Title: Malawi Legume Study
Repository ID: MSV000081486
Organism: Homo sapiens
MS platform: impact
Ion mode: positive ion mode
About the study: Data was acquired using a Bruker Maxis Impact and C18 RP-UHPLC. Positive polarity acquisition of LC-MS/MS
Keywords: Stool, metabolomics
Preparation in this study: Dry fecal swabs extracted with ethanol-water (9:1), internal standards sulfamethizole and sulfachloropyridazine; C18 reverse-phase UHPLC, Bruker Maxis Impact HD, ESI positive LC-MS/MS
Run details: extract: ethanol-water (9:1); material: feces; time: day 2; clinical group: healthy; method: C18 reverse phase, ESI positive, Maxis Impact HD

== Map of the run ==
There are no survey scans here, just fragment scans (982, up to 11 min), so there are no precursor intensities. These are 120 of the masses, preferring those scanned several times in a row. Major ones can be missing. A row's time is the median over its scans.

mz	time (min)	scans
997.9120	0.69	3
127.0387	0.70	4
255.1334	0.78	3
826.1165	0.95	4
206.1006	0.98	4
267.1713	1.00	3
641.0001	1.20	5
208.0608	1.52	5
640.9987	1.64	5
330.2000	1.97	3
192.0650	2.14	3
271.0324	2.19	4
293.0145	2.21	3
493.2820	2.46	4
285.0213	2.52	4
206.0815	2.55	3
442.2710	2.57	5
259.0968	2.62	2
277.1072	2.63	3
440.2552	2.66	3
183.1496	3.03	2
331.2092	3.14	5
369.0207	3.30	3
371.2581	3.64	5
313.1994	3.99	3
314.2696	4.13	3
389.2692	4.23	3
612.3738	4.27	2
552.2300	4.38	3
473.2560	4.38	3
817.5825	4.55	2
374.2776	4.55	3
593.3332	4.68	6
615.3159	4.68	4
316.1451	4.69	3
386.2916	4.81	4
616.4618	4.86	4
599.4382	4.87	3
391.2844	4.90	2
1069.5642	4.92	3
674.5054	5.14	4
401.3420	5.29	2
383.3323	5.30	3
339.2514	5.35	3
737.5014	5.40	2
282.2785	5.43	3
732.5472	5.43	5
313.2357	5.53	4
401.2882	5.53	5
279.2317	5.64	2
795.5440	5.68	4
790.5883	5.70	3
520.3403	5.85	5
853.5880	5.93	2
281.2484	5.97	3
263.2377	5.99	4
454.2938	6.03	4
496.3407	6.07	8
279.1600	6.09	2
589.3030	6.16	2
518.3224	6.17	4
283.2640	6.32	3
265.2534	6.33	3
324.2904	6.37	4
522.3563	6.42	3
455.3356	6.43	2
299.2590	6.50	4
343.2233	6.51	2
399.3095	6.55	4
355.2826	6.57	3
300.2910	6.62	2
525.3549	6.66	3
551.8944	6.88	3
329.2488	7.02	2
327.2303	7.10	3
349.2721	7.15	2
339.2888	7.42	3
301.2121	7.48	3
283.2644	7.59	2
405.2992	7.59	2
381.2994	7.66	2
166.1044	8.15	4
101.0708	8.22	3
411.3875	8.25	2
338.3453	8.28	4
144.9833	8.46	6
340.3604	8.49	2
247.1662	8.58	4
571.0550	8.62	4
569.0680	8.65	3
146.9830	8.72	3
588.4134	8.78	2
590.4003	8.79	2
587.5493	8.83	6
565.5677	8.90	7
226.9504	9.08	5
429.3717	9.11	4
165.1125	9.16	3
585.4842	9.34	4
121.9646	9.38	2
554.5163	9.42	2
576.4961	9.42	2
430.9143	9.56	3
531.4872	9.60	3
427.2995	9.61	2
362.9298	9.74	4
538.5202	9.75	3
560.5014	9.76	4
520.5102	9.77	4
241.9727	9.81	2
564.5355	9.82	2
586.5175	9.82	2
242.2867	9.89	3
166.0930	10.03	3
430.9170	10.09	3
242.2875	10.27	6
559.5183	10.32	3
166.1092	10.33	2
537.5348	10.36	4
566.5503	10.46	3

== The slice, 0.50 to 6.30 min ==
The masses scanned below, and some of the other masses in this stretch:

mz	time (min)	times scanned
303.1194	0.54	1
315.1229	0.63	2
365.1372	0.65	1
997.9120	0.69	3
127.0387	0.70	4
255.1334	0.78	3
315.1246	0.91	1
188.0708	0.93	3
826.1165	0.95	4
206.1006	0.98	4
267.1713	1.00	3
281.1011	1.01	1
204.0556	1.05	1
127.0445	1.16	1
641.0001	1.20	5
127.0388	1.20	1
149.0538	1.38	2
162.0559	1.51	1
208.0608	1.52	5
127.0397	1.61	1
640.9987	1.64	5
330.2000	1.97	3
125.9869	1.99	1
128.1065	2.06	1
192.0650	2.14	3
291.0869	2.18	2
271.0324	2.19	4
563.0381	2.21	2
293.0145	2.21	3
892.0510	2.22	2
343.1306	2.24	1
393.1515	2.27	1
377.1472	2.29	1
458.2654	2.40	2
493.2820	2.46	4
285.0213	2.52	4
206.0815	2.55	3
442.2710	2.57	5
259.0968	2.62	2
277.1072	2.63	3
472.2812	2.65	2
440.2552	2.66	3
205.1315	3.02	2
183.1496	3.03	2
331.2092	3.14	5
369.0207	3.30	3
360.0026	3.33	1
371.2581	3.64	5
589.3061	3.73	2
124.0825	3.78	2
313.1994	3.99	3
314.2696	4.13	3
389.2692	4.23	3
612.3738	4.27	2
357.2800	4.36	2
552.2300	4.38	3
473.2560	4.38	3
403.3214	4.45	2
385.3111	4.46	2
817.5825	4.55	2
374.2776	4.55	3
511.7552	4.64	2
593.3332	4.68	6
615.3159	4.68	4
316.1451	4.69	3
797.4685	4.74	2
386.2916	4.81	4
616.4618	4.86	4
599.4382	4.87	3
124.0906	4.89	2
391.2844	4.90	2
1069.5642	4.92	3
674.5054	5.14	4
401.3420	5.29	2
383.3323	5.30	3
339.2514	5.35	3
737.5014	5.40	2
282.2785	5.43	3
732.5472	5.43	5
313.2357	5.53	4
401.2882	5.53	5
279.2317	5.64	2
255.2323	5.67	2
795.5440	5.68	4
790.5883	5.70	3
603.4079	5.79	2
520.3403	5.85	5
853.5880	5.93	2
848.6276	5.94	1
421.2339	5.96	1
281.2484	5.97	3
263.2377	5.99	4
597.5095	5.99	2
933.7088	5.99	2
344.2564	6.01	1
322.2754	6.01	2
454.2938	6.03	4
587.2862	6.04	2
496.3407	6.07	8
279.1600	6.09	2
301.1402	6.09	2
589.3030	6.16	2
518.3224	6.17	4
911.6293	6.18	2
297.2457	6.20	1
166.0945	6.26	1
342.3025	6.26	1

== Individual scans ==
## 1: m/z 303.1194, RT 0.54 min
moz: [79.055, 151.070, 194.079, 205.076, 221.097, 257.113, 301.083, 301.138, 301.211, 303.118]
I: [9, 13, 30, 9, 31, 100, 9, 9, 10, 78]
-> Best ion formula, uncertain: C15H20NaO5+. This scan alone may not settle the call.

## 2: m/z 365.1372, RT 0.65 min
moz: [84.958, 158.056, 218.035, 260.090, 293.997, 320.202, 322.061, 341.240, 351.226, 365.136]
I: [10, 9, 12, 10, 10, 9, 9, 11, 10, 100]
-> Best ion formula, uncertain: C20H22NaO5+. This ion alone may not settle the call.

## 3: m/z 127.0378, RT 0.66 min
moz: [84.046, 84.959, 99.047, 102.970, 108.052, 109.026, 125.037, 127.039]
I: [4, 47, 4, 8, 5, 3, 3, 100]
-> Likely inorganic or metal-containing ion. Estimated probability 0.80.

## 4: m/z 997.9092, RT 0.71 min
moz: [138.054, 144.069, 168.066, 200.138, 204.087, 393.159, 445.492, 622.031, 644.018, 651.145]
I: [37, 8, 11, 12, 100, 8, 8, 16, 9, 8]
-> Small ions: 168.066 C8H10NO3+.

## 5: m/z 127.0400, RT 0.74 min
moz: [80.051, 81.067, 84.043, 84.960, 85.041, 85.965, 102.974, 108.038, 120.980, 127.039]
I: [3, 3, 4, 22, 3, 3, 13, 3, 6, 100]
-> Best ion formula, uncertain: C6H7O3+. This scan alone may not settle the call.

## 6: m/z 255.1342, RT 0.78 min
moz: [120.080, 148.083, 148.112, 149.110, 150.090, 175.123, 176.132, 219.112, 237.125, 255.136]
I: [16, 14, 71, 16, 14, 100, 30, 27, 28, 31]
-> Likely pyrraline, NC(CCCCn1c(C=O)ccc1CO)C(=O)O or a close isomer (C12H18N2O4, [M+H]+). Estimated probability 0.74.
Peak formulas, by exact mass: m/z 120.080 C8H10N+; m/z 148.112 C10H14N+; m/z 175.123 C11H15N2+ loss of CH4O4; m/z 219.112 C12H15N2O2+ loss of 2 H2O; m/z 255.136 C12H19N2O4+ (precursor)
Candidates for C12H18N2O4 [M+H]+, with the chance of each: pyrraline, NC(CCCCn1c(C=O)ccc1CO)C(=O)O 0.45; CC(=O)NCC(O)CCn1c(C=O)ccc1CO (in silico) 0.03; other 0.52

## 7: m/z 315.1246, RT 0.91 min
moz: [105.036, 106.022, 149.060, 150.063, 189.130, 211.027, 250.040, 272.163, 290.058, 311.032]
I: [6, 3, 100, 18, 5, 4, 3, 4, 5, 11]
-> Tentatively Diethylene glycol dibenzoate, O=C(OCCOCCOC(=O)c1ccccc1)c1ccccc1 or a related isomer (C18H18O5, [M+H]+). This scan alone may not settle the call. Estimated probability 0.61.
Peak formulas, by exact mass: m/z 149.060 C9H9O2+
Candidates for C18H18O5 [M+H]+, with the chance of each: Diethylene glycol dibenzoate, O=C(OCCOCCOC(=O)c1ccccc1)c1ccccc1 0.38; other 0.62

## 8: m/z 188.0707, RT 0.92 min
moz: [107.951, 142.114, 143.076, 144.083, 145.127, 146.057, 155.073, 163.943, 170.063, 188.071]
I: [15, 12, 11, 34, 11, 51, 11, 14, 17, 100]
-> The ion is C11H10NO2+.

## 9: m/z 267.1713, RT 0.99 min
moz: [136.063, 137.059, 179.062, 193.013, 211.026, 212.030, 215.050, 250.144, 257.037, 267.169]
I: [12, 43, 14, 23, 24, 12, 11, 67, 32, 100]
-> Likely formula C14H22N2O3 ([M+H]+, ion C14H23N2O3+).

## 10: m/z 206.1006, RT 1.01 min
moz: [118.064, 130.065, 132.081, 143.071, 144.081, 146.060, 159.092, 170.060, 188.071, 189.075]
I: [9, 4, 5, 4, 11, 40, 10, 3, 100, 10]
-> Small ions: 144.081 C10H10N+, 132.081 C9H10N+, 118.064 C8H8N+.

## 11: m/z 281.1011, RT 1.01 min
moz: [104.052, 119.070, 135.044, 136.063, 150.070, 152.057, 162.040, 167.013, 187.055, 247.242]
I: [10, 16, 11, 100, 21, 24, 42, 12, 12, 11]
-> Likely formula C10H12N6O4 ([M+H]+, ion C10H13N6O4+). This scan alone may not settle the call. Estimated probability 0.83.
Peak formulas, by exact mass: m/z 136.063 C7H8N2O+•; m/z 152.057 C5H6N5O+
Candidates for C10H12N6O4 [M+H]+, with the chance of each: 3-hydroxy-2-(7H-purin-6-ylcarbamoylamino)butanoic acid, CC(O)C(NC(=O)Nc1ncnc2nc[nH]c12)C(=O)O 0.28; 5-(6-aminopurin-9-yl)-3,4-dihydroxyoxolane-2-carboxamide, NC(=O)C1OC(n2cnc3c(N)ncnc32)C(O)C1O 0.06; CC(O)C(NC(=O)Nc1ncnc2[nH]ncc12)C(=O)O 0.03; other 0.63

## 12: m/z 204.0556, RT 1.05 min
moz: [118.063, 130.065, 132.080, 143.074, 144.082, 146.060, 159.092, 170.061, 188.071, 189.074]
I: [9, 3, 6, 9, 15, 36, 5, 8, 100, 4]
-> No annotation.

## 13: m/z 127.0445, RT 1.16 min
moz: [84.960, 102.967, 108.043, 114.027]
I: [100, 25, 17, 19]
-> Likely inorganic or metal-containing ion. This scan alone may not settle the call. Estimated probability 0.53.

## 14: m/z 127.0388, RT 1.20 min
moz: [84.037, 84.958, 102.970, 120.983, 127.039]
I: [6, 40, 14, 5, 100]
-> Best ion formula, uncertain: C6H7O3+. This scan alone may not settle the call.

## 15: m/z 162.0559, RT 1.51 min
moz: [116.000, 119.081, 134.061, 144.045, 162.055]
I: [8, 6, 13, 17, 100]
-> Best ion formula, uncertain: C9H8NO2+. Possibly formed in the source. Estimated probability 0.52.
Peak formulas, by exact mass: m/z 134.061 C8H8NO+ loss of CO; m/z 144.045 C9H6NO+ loss of H2O; m/z 162.055 C9H8NO2+ (precursor)

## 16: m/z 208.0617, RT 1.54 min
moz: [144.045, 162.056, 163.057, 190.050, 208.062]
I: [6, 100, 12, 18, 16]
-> Likely formula C10H9NO4 ([M+H]+, ion C10H10NO4+). This scan alone may not settle the call. Estimated probability 0.91.
Peak formulas, by exact mass: m/z 162.056 C9H8NO2+ loss of CH2O2; m/z 190.050 C10H8NO3+ loss of H2O; m/z 208.062 C10H10NO4+ (precursor)

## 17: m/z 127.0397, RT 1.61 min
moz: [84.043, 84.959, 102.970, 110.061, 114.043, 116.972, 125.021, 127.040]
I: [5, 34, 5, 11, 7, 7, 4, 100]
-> Likely inorganic or metal-containing ion. Estimated probability 0.80.

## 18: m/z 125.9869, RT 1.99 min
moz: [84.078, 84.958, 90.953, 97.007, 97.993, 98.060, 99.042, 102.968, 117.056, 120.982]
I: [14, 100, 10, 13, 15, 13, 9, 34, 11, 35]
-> Likely inorganic or metal-containing ion. Estimated probability 0.80.

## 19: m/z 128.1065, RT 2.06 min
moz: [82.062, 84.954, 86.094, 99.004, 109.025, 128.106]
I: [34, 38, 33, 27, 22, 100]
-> The ion is C7H14NO+. This scan alone may not settle the call.

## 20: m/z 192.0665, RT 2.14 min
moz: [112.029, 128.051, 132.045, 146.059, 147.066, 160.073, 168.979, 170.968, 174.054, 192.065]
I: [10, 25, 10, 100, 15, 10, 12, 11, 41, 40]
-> The ion is C10H10NO3+. This scan alone may not settle the call.

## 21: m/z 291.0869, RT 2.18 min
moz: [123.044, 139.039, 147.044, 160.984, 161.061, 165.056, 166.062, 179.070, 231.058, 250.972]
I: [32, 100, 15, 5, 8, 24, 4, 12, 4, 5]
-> Likely epicatechin, Oc1cc(O)c2c(c1)OC(c1ccc(O)c(O)c1)C(O)C2 or a close isomer (C15H14O6, [M+H]+). Estimated probability 0.82. Likely class: Flavonoids.
Peak formulas, by exact mass: m/z 123.044 C7H7O2+; m/z 139.039 C7H7O3+; m/z 147.044 C9H7O2+; m/z 179.070 C10H11O3+
Candidates for C15H14O6 [M+H]+, with the chance of each: epicatechin, Oc1cc(O)c2c(c1)OC(c1ccc(O)c(O)c1)C(O)C2 0.40; other 0.60

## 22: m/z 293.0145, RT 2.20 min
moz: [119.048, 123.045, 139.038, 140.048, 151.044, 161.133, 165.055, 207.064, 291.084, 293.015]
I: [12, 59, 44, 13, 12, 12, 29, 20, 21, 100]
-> Best ion formula, uncertain: C9H10N4NaO2S2+. This scan alone may not settle the call.

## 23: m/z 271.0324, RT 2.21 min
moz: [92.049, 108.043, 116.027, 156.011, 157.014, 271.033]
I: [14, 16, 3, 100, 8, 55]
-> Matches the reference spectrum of sulfamethizole. Formula C9H10N4O2S2, ion [M+H]+, structure Cc1nnc(NS(=O)(=O)c2ccc(N)cc2)s1.
Peak formulas, by exact mass: m/z 92.049 C6H6N+ from *c1ccc(N)cc1; m/z 108.043 C6H6NO+; m/z 116.027 C3H6N3S+; m/z 156.011 C6H6NO2S+ from *S(=O)(=O)c1ccc(N)cc1; m/z 271.033 C9H11N4O2S2+ (precursor)

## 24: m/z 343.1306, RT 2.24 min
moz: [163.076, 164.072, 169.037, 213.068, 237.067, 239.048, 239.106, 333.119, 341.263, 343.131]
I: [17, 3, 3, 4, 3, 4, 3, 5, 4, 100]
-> Best ion formula, uncertain: C18H19N2O5+. This scan alone may not settle the call.

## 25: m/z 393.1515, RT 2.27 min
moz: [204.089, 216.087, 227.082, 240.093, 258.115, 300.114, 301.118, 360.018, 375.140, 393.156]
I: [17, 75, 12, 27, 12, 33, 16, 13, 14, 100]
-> Losses from the precursor: H2O to 375.140.

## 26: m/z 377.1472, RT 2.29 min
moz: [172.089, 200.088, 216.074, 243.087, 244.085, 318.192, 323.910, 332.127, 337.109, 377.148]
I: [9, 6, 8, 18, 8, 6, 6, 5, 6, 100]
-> Not annotated.

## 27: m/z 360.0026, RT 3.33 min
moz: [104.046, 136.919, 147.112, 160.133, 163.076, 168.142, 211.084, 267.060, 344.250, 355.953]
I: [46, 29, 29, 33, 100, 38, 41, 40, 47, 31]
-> Small ions: 147.112 C6H15N2O2+.

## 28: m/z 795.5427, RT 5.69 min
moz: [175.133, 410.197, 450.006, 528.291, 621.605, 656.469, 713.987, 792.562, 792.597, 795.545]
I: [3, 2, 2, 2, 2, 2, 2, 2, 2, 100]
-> Best ion formula, uncertain: C39H80NaO14+. This ion alone may not settle the call.

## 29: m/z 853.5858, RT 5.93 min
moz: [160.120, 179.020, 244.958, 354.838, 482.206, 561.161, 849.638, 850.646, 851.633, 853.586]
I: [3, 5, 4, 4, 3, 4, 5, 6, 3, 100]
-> Best ion formula, uncertain: C42H86NaO15+. This ion alone may not settle the call.

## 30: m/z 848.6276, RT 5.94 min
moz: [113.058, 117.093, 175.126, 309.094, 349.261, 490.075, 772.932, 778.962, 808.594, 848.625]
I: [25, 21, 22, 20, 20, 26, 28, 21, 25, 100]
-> Best ion formula, uncertain: C42H90NO15+. This ion alone may not settle the call. Some main peaks are unassigned, so the spectrum may be mixed.

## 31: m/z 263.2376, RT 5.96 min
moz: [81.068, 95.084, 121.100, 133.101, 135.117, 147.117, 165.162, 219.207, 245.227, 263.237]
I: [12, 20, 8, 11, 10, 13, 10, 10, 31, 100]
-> The ion is C18H31O+. This scan alone may not settle the call.

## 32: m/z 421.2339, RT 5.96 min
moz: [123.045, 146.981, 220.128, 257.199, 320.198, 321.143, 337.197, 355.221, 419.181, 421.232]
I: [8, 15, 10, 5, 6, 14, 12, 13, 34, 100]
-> The ion is C18H39NaO7P+. This scan alone may not settle the call.

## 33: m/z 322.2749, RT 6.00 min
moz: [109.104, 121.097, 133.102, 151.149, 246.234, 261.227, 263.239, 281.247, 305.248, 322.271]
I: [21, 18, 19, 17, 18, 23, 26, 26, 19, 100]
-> The ion is C20H36NO2+.

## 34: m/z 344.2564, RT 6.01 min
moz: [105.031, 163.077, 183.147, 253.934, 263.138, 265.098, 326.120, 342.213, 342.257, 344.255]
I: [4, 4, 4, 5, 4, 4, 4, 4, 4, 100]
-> The ion is C20H35NNaO2+. This ion alone may not settle the call.

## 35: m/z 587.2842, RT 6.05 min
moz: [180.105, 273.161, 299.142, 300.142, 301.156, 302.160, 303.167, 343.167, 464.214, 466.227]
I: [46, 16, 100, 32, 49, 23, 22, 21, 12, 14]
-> Best ion formula, uncertain: C33H39N4O6+. This scan alone may not settle the call. Estimated probability 0.73.
Peak formulas, by exact mass: m/z 299.142 C22H19O+; m/z 301.156 C17H21N2O3+; m/z 343.167 C19H23N2O4+; m/z 466.227 C30H30N2O3+•

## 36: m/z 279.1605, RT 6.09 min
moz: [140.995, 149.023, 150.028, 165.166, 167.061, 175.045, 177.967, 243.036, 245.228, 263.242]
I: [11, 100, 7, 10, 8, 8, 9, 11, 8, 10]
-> Likely formula C16H22O4 ([M+H]+, ion C16H23O4+). Estimated probability 0.89. Likely class: Benzene and substituted derivatives.
Peak formulas, by exact mass: m/z 149.023 C8H5O3+
Candidates for C16H22O4 [M+H]+, with the chance of each: Octyl hydrogen phthalate, CCCCCCCCOC(=O)c1ccccc1C(=O)O 0.12; Dibutyl phthalate, CCCCOC(=O)c1ccccc1C(=O)OCCCC 0.10; Diisobutyl phthalate, CC(C)COC(=O)c1ccccc1C(=O)OCC(C)C 0.04; other 0.74

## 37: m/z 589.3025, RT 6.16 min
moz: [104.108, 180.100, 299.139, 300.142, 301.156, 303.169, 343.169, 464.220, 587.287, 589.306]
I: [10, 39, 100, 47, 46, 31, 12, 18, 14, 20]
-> Best ion formula, uncertain: C33H41N4O6+. Estimated probability 0.79. Likely class: Tetrapyrroles and derivatives.
Peak formulas, by exact mass: m/z 104.108 C5H14NO+; m/z 299.139 C17H19N2O3+; m/z 301.156 C17H21N2O3+; m/z 303.169 C17H23N2O3+; m/z 343.169 C24H23O2+; m/z 589.306 C33H41N4O6+ (precursor)
Candidates for C33H40N4O6 [M+H]+, with the chance of each: CCC1=C(C)C(=Cc2[nH]c(Cc3[nH]c(C=C4NC(=O)C(C)=C4CC)c(C)c3CCC(=O)O)c(CCC(=O)O)c2C)NC1=O 0.20; C=CC1=C(C)C(CC2=NC(=Cc3[nH]c(CC4NC(=O)C(C)=C4CC)c(C)c3CCC(=O)O)C(CCC(=O)O)=C2C)NC1=O 0.11; CCC1=C(C)C(C=c2[nH]c(=Cc3[nH]c(C=C4NC(=O)C(C)C4CC)c(C)c3CCC(=O)O)c(CCC(=O)O)c2C)=NC1=O 0.09; C=CC1=C(C)C(Cc2[nH]c(Cc3[nH]c(CC4=C(CC)C(C)C(=O)N4)c(C)c3CCC(=O)O)c(CCC(=O)O)c2C)=NC1=O 0.04; C=CC1=C(C)C(Cc2[nH]c(Cc3[nH]c(CC4=NC(=O)C(C)C4CC)c(C)c3CCC(=O)O)c(CCC(=O)O)c2C)=NC1=O 0.04; other 0.52

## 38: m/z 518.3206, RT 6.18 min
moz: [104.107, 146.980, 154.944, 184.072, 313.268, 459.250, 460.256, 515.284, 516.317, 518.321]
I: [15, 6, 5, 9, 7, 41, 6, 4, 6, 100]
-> Likely the lipid LPC 16:0 (C24H50NO7P, [M+Na]+). Estimated probability 0.88.
Peak formulas, by exact mass: m/z 104.107 C5H14NO+; m/z 459.250 C21H41NaO7P+ loss of C3H9N

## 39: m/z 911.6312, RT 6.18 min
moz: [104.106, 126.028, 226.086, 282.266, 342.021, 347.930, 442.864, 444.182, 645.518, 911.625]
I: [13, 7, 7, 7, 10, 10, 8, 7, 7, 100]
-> The ion is C45H92NaO16+. This ion alone may not settle the call.

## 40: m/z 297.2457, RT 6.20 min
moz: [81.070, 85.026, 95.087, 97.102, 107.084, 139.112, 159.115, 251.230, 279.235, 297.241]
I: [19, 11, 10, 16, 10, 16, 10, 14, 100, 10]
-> Losses from the precursor: H2O to 279.235. Small ions: 97.102 C7H13+, 81.070 C6H9+.

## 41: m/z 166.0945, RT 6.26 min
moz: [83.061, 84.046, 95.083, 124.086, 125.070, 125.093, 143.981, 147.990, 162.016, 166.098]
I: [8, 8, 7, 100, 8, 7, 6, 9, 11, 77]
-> Small ions: 124.086 C6H10N3+, 83.061 C4H7N2+.

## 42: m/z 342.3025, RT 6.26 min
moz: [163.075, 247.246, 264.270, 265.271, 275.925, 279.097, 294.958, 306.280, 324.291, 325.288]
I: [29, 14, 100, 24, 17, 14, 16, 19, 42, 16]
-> Best ion formula, uncertain: C20H40NO3+.

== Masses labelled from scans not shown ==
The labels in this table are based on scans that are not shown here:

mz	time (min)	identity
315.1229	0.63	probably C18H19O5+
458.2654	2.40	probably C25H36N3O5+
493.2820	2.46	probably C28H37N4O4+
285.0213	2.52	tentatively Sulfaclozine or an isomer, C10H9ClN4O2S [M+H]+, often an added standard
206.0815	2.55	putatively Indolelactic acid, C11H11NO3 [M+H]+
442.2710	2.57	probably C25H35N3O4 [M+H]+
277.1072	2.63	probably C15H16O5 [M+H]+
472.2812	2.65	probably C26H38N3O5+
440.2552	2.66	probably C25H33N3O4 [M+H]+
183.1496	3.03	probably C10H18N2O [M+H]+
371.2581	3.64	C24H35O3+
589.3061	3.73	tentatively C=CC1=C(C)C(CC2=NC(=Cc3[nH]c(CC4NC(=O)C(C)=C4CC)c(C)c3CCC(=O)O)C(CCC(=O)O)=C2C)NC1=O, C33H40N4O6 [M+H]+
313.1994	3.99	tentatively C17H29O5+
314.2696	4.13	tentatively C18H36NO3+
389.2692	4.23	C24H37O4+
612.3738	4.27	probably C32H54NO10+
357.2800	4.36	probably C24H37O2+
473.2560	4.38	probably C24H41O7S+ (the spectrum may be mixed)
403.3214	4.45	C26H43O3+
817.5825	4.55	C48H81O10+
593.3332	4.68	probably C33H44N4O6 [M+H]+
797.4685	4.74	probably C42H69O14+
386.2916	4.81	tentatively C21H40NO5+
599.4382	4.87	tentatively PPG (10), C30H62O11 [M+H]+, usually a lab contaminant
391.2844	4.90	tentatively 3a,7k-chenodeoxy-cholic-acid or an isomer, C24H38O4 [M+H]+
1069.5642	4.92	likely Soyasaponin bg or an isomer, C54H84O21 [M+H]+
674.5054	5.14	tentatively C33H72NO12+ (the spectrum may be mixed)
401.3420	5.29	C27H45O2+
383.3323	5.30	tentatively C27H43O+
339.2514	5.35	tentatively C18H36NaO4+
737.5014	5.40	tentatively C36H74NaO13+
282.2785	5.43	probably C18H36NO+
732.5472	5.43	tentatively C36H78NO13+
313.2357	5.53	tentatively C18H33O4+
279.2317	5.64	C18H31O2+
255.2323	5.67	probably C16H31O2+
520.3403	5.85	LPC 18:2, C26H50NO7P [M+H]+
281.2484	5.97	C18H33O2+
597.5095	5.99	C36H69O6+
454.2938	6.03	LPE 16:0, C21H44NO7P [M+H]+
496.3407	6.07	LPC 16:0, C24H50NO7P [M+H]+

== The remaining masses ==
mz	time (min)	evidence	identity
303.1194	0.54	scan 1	tentatively C15H20NaO5+
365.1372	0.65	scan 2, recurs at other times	tentatively C20H22NaO5+ (perhaps background, or a peak's tail)
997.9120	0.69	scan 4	unlabelled
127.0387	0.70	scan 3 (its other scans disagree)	probably an inorganic or metal-containing ion
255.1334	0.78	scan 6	likely pyrraline or an isomer, C12H18N2O4 [M+H]+
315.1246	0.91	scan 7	tentatively Diethylene glycol dibenzoate or an isomer, C18H18O5 [M+H]+, usually a lab contaminant
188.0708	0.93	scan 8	probably C11H10NO2+
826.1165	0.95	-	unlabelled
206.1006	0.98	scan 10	unlabelled
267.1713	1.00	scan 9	probably C14H22N2O3 [M+H]+
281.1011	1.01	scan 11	probably C10H12N6O4 [M+H]+
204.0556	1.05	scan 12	unlabelled
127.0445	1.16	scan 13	probably an inorganic or metal-containing ion
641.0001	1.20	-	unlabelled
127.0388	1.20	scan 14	tentatively C6H7O3+
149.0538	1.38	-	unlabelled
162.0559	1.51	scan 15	tentatively C9H8NO2+
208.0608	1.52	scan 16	probably C10H9NO4 [M+H]+
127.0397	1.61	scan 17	probably an inorganic or metal-containing ion
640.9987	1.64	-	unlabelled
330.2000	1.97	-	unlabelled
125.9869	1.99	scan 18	probably an inorganic or metal-containing ion
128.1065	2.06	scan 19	probably C7H14NO+
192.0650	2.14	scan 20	probably C10H10NO3+
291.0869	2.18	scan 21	likely epicatechin or an isomer, C15H14O6 [M+H]+
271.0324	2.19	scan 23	putatively sulfamethizole, C9H10N4O2S2 [M+H]+, often an added standard
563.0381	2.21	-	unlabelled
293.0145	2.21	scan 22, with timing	probably [M+Na]+ of the molecule that gives 271.0324 (putatively sulfamethizole), often an added standard
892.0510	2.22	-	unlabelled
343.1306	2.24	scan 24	tentatively C18H19N2O5+
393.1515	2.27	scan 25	unlabelled
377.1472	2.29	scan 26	unlabelled
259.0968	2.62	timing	probably [M+H-H2O]+ of the molecule that gives 277.1072 (C15H16O5)
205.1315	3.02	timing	probably [M+Na]+ of the molecule that gives 183.1496 (C10H18N2O)
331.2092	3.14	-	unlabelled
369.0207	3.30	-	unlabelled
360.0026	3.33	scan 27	unlabelled
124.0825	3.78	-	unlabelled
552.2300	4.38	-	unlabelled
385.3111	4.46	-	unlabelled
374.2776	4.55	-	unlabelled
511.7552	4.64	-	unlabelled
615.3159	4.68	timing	probably [M+Na]+ of the molecule that gives 593.3332 (C33H44N4O6)
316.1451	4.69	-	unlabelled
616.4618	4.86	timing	probably [M+NH4]+ of the molecule that gives 599.4382 (tentatively PPG (10)), usually a lab contaminant
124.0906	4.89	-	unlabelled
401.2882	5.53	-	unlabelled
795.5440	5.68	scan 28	tentatively C39H80NaO14+
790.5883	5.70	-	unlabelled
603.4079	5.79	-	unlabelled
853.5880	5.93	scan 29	tentatively C42H86NaO15+
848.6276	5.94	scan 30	tentatively C42H90NO15+ (the spectrum may be mixed)
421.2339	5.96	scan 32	probably C18H39NaO7P+
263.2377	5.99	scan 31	probably C18H31O+
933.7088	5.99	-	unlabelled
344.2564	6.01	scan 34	probably C20H35NNaO2+
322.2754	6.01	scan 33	probably C20H36NO2+
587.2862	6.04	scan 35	tentatively C33H39N4O6+
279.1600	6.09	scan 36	probably C16H22O4 [M+H]+
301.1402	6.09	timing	probably [M+Na]+ of the molecule that gives 279.1600 (C16H22O4)
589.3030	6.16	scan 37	tentatively C33H41N4O6+
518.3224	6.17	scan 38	likely LPC 16:0, C24H50NO7P [M+Na]+
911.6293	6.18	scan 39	probably C45H92NaO16+
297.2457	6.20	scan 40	unlabelled
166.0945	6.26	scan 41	unlabelled
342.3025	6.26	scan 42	tentatively C20H40NO3+

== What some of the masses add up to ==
- At 2.19 min, 2 masses probably come from one molecule, putatively sulfamethizole (C9H10N4O2S2), often an added standard: 271.0324 [M+H]+ and 293.0145 [M+Na]+.
- At 2.63 min, 2 masses probably come from one molecule, C15H16O5: 277.1072 [M+H]+ and 259.0968 [M+H-H2O]+.
- At 3.03 min, 2 masses probably come from one molecule, C10H18N2O: 183.1496 [M+H]+ and 205.1315 [M+Na]+.
- At 4.68 min, 2 masses probably come from one molecule, C33H44N4O6: 593.3332 [M+H]+ and 615.3159 [M+Na]+.
- At 4.87 min, 2 masses probably come from one molecule, tentatively PPG (10) (C30H62O11), usually a lab contaminant: 599.4382 [M+H]+ and 616.4618 [M+NH4]+.
- At 6.09 min, 2 masses probably come from one molecule, C16H22O4: 279.1600 [M+H]+ and 301.1402 [M+Na]+.